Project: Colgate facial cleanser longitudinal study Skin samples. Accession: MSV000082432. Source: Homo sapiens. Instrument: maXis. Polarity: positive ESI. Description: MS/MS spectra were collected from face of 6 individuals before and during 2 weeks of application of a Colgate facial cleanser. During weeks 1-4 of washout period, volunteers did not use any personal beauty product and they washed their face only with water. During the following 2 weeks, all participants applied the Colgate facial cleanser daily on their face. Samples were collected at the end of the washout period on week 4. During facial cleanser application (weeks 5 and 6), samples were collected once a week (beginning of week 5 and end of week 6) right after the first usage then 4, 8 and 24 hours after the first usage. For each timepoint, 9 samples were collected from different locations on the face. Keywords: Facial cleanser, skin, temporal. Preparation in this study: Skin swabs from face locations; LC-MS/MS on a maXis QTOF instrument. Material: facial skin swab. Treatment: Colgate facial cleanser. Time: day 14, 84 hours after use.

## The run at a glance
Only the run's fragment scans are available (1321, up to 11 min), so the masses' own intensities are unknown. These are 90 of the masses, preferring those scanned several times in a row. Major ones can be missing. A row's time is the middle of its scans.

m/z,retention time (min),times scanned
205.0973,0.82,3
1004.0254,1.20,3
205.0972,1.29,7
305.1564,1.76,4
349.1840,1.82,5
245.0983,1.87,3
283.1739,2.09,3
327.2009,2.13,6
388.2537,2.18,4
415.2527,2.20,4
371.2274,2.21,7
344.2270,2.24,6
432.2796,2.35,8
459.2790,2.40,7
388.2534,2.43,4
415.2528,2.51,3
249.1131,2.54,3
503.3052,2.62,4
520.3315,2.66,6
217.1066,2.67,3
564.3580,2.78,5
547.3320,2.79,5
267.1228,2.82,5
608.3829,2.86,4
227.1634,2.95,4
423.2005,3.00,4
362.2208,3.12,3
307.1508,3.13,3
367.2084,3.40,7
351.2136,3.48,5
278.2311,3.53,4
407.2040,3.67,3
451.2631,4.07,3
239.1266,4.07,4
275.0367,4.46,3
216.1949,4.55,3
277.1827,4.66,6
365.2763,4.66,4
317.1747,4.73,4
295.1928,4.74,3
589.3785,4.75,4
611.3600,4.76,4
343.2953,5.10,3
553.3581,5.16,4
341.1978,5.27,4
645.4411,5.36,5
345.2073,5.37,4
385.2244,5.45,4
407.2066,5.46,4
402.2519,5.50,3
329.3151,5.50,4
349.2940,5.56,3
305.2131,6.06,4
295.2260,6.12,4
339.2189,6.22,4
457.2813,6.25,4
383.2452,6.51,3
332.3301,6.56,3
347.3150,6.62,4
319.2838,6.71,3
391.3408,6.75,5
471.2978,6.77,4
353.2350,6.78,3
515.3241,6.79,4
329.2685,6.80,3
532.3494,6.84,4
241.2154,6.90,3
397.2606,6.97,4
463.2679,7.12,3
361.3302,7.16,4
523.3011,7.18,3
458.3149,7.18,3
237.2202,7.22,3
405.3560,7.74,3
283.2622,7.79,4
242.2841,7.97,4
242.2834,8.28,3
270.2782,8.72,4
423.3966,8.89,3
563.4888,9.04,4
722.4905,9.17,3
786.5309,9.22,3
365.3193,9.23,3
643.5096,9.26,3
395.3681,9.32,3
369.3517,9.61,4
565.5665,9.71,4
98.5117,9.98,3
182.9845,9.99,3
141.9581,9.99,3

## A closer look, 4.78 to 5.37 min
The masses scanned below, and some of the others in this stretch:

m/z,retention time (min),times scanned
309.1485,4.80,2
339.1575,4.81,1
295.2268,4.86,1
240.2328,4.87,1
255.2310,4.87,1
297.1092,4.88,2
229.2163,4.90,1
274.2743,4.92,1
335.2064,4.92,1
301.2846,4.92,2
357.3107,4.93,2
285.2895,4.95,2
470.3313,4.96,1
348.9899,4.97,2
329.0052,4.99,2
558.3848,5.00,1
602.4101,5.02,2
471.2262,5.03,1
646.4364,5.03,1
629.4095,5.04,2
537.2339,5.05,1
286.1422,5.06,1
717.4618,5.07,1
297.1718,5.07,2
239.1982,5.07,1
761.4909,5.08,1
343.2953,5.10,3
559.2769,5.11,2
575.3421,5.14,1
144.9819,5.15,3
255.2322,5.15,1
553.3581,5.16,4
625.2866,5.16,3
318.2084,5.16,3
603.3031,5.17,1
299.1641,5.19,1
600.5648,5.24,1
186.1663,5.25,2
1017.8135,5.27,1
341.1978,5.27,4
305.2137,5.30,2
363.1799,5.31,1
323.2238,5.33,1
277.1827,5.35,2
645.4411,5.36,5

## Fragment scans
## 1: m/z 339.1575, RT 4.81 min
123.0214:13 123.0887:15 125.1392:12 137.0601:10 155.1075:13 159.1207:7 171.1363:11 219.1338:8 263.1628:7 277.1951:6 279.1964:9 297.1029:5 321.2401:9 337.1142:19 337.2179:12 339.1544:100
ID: Tentative composition C19H24NaO4+. This ion alone may not settle the call.

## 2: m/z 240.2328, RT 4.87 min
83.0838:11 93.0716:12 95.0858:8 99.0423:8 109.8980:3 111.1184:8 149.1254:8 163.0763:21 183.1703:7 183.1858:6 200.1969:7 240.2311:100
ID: Tentative composition C15H30NO+. This scan alone may not settle the call.

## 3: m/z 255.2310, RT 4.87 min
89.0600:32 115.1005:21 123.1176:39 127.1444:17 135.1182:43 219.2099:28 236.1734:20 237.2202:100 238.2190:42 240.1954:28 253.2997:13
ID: Likely formula C16H30O2 ([M+H]+, ion C16H31O2+). (p = 0.95).
Peak assignments: 123.1176 C9H15+ | 219.2099 C16H27+ (2 H2O lost) | 237.2202 C16H29O+ (H2O lost)

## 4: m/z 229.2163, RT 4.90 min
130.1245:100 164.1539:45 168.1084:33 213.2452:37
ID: Tentative composition C14H29O2+. Much of the strong signal is not assigned to this ion.

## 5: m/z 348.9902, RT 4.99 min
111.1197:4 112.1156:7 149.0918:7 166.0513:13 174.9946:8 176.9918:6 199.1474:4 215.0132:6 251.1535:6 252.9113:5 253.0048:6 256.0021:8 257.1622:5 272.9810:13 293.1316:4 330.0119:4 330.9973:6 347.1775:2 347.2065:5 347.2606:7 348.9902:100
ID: Composition C9H18Cl3NaO4P+; not identified further. This ion alone may not settle the call.

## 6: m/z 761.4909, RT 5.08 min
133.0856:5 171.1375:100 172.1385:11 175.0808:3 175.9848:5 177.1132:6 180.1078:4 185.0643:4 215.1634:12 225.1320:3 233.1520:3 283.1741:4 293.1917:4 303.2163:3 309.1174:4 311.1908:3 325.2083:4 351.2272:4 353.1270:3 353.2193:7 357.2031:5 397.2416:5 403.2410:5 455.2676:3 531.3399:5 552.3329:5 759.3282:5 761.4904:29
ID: [M+H]+ of C36H72O16; best candidate, uncertain: CCCCCCCC(=O)OCCOCCOCCOCCOCCOCCOCCOCCOCCOCCOCCOCCOCCOCCO. This scan alone may not settle the call. (p = 0.62).
Peak assignments: 133.0856 C6H13O3+ | 171.1375 C10H19O2+ | 177.1132 C8H17O4+ | 185.0643 C5H13O7+ | 215.1634 C12H23O3+ | 309.1174 C12H21O9+ | 353.2193 C16H33O8+ | 357.2031 C22H29O4+ | 397.2416 C18H37O9+ | 403.2410 C31H31+ | 531.3399 C24H51O12+ | 761.4904 C36H73O16+ (precursor)
Possible structures for C36H72O16 [M+H]+ (probability): 0.62 CCCCCCCC(=O)OCCOCCOCCOCCOCCOCCOCCOCCOCCOCCOCCOCCOCCOCCO | 0.05 CCCCC(CC)C(=O)OCCOCCOCCOCCOCCOCCOCCOCCOCCOCCOCCOCCOCCOCCO | 0.33 none of these

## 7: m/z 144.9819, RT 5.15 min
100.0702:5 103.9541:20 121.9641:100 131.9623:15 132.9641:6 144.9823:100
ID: Tentative composition C5H2N2NaS+. This scan alone may not settle the call. Much of the strong signal is not assigned to this ion.

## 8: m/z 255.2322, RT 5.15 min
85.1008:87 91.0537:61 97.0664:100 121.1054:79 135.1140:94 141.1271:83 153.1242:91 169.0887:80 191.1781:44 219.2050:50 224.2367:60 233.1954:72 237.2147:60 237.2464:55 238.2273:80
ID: Likely formula C16H30O2 ([M+H]+, ion C16H31O2+).

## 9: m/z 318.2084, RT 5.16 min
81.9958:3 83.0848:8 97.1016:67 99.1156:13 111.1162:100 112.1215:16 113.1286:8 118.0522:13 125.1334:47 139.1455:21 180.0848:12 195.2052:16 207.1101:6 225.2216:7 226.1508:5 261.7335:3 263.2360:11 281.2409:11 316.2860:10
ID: Tentative composition C16H32NO3S+. This scan alone may not settle the call. (p = 0.80).
Peak assignments: 83.0848 C6H11+ | 97.1016 C7H13+ | 99.1156 C7H15+ | 111.1162 C8H15+ | 125.1334 C9H17+ | 225.2216 C15H29O+ (CH3NO2S lost)

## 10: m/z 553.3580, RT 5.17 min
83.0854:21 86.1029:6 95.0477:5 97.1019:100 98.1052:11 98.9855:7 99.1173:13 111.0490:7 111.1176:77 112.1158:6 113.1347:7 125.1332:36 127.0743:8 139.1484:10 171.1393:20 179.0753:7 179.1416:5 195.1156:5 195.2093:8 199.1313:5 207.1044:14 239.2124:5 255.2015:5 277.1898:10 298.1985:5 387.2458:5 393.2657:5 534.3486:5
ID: By mass alone: 139.1484 C10H19+, 125.1332 C9H17+, 111.1176 C8H15+, 99.1173 C7H15+, 97.1019 C7H13+, 83.0854 C6H11+.

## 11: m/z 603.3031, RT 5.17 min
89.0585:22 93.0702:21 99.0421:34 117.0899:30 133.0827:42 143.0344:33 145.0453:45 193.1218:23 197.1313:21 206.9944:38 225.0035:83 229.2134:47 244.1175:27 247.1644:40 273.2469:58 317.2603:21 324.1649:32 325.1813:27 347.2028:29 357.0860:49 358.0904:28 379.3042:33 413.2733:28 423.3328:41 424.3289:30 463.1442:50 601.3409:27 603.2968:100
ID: By mass alone: 93.0702 C7H9+, 89.0585 C4H9O2+. Possible markers: 89.0585 (polyethylene glycol unit).

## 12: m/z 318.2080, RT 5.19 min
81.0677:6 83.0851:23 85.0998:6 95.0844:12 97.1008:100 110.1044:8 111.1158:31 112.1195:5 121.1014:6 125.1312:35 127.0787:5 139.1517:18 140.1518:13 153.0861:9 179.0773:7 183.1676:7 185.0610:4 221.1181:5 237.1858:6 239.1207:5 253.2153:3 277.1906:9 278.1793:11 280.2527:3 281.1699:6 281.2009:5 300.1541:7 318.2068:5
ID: Tentative composition C16H32NO3S+. This scan alone may not settle the call. (p = 0.79).
Peak assignments: 83.0851 C6H11+ | 85.0998 C6H13+ | 95.0844 C7H11+ | 97.1008 C7H13+ | 111.1158 C8H15+ | 121.1014 C9H13+ | 125.1312 C9H17+ | 237.1858 C15H25O2+ | 278.1793 C13H28NO3S+ (C3H4 lost) | 318.2068 C16H32NO3S+ (precursor)

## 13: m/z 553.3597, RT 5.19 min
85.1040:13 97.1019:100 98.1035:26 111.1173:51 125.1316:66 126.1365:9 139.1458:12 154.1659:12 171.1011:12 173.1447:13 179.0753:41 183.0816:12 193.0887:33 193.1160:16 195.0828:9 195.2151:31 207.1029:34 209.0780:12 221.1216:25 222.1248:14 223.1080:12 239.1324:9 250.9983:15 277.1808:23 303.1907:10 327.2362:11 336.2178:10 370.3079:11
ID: By mass alone: 125.1316 C9H17+, 111.1173 C8H15+, 97.1019 C7H13+.

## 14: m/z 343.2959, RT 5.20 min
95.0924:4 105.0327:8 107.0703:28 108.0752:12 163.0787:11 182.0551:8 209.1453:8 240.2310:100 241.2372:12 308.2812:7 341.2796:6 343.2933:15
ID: Tentative composition C19H39N2O3+. (p = 0.81).
Peak assignments: 105.0327 C7H5O+ | 107.0703 C4H11O3+ | 240.2310 C15H30NO+ | 343.2933 C19H39N2O3+ (precursor)

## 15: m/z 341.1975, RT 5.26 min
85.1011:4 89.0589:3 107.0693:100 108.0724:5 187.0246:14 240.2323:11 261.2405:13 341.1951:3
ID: [M+H]+ of C15H32O6S; a weak lead is 2-(2-undecoxyethoxy)ethyl hydrogen sulfate, CCCCCCCCCCCOCCOCCOS(=O)(=O)O or something close to it. (p = 0.59).
Peak assignments: 107.0693 C4H11O3+ | 261.2405 C15H33O3+ (SO3 lost) | 341.1951 C15H33O6S+ (precursor)

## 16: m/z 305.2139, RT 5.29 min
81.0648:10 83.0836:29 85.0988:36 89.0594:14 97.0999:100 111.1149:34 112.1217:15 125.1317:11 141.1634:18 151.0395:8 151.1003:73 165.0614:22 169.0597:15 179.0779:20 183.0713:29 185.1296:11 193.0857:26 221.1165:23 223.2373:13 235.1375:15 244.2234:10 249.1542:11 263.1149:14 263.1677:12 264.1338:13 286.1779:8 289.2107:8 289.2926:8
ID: Tentative composition C16H33O3S+. This scan alone may not settle the call. Much of the strong signal is not assigned to this ion.

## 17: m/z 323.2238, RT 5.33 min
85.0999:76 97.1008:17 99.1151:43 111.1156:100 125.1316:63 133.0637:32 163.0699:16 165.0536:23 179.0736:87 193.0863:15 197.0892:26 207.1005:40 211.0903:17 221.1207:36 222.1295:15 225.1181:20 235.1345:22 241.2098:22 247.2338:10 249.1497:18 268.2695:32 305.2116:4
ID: Candidate ion formulas, none certain: C16H35O4S+, score 0.74. Top candidate: [M+H]+ of C16H34O4S. Under C16H35O4S+: assigned product ions: 305.2116 C16H33O3S+, 249.1497 C12H25O3S+, 235.1345 C11H23O3S+, 221.1207 C10H21O3S+, 179.0736 C7H15O3S+, 125.1316 C9H17+, 111.1156 C8H15+, 97.1008 C7H13+, 85.0999 C6H13+.

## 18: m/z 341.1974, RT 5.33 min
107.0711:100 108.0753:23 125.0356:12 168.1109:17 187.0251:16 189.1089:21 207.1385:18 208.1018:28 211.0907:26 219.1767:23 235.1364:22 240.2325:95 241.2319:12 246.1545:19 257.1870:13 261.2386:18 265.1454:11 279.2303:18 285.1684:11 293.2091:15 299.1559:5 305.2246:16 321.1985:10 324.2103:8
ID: Tentative composition C15H33O6S+. This scan alone may not settle the call. Much of the strong signal is not assigned to this ion.

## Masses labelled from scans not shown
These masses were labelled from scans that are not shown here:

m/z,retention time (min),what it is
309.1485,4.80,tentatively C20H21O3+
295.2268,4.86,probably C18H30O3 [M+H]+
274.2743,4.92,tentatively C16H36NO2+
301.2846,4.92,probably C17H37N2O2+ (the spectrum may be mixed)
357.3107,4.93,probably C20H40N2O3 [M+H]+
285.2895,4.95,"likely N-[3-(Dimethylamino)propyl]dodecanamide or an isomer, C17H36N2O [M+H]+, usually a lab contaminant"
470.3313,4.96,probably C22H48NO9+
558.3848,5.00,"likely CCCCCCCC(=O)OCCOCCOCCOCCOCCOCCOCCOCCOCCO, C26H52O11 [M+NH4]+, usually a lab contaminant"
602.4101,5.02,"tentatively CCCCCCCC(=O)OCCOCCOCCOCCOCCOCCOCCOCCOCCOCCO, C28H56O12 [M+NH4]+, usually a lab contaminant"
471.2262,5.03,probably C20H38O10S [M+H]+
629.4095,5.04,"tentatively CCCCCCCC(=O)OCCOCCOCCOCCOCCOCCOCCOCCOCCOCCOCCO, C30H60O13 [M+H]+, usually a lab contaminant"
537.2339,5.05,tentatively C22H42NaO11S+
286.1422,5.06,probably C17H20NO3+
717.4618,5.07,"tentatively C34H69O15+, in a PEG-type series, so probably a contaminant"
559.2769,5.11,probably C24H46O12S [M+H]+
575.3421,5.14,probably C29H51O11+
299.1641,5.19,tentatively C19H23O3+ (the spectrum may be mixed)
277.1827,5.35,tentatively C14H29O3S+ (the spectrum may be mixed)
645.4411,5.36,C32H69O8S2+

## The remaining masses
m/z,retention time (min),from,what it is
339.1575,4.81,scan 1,tentatively C19H24NaO4+
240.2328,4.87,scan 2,tentatively C15H30NO+
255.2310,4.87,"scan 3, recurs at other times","probably C16H30O2 [M+H]+ (perhaps background, or a peak's tail)"
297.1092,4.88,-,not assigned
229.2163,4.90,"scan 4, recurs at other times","tentatively C14H29O2+ (the spectrum may be mixed) (perhaps background, or a peak's tail)"
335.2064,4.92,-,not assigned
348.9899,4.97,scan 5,probably C9H18Cl3NaO4P+
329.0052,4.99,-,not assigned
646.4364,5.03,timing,"probably [M+NH4]+ of the molecule that gives 629.4095 (C30H60O13), usually a lab contaminant"
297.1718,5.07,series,"likely a PEG-type polymer or detergent, in a series with steps of C2H4O"
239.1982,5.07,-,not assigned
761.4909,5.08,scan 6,"tentatively CCCCCCCC(=O)OCCOCCOCCOCCOCCOCCOCCOCCOCCOCCOCCOCCOCCOCCO, C36H72O16 [M+H]+, usually a lab contaminant"
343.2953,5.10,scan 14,tentatively C19H39N2O3+
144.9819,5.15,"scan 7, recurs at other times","tentatively C5H2N2NaS+ (the spectrum may be mixed) (perhaps background, or a peak's tail)"
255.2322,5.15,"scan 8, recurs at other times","probably C16H30O2 [M+H]+ (perhaps background, or a peak's tail)"
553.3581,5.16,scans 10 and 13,not assigned
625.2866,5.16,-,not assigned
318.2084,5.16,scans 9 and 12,tentatively C16H32NO3S+
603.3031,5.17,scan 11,not assigned
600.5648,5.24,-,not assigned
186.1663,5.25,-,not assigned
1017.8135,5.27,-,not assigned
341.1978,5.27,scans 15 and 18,"tentatively 2-(2-undecoxyethoxy)ethyl hydrogen sulfate or an isomer, C15H32O6S [M+H]+, usually a lab contaminant"
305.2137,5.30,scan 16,tentatively C16H33O3S+ (the spectrum may be mixed)
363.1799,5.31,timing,"probably [M+Na]+ of the molecule that gives 341.1978 (tentatively 2-(2-undecoxyethoxy)ethyl hydrogen sulfate or an isomer), usually a lab contaminant"
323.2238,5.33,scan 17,not assigned

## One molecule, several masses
- At 5.04 min, 2 masses probably come from one molecule, tentatively CCCCCCCC(=O)OCCOCCOCCOCCOCCOCCOCCOCCOCCOCCOCCO (C30H60O13), usually a lab contaminant: 629.4095 [M+H]+ and 646.4364 [M+NH4]+.
- At 5.27 min, 2 masses probably come from one molecule, tentatively 2-(2-undecoxyethoxy)ethyl hydrogen sulfate or an isomer (C15H32O6S), usually a lab contaminant: 341.1978 [M+H]+ and 363.1799 [M+Na]+.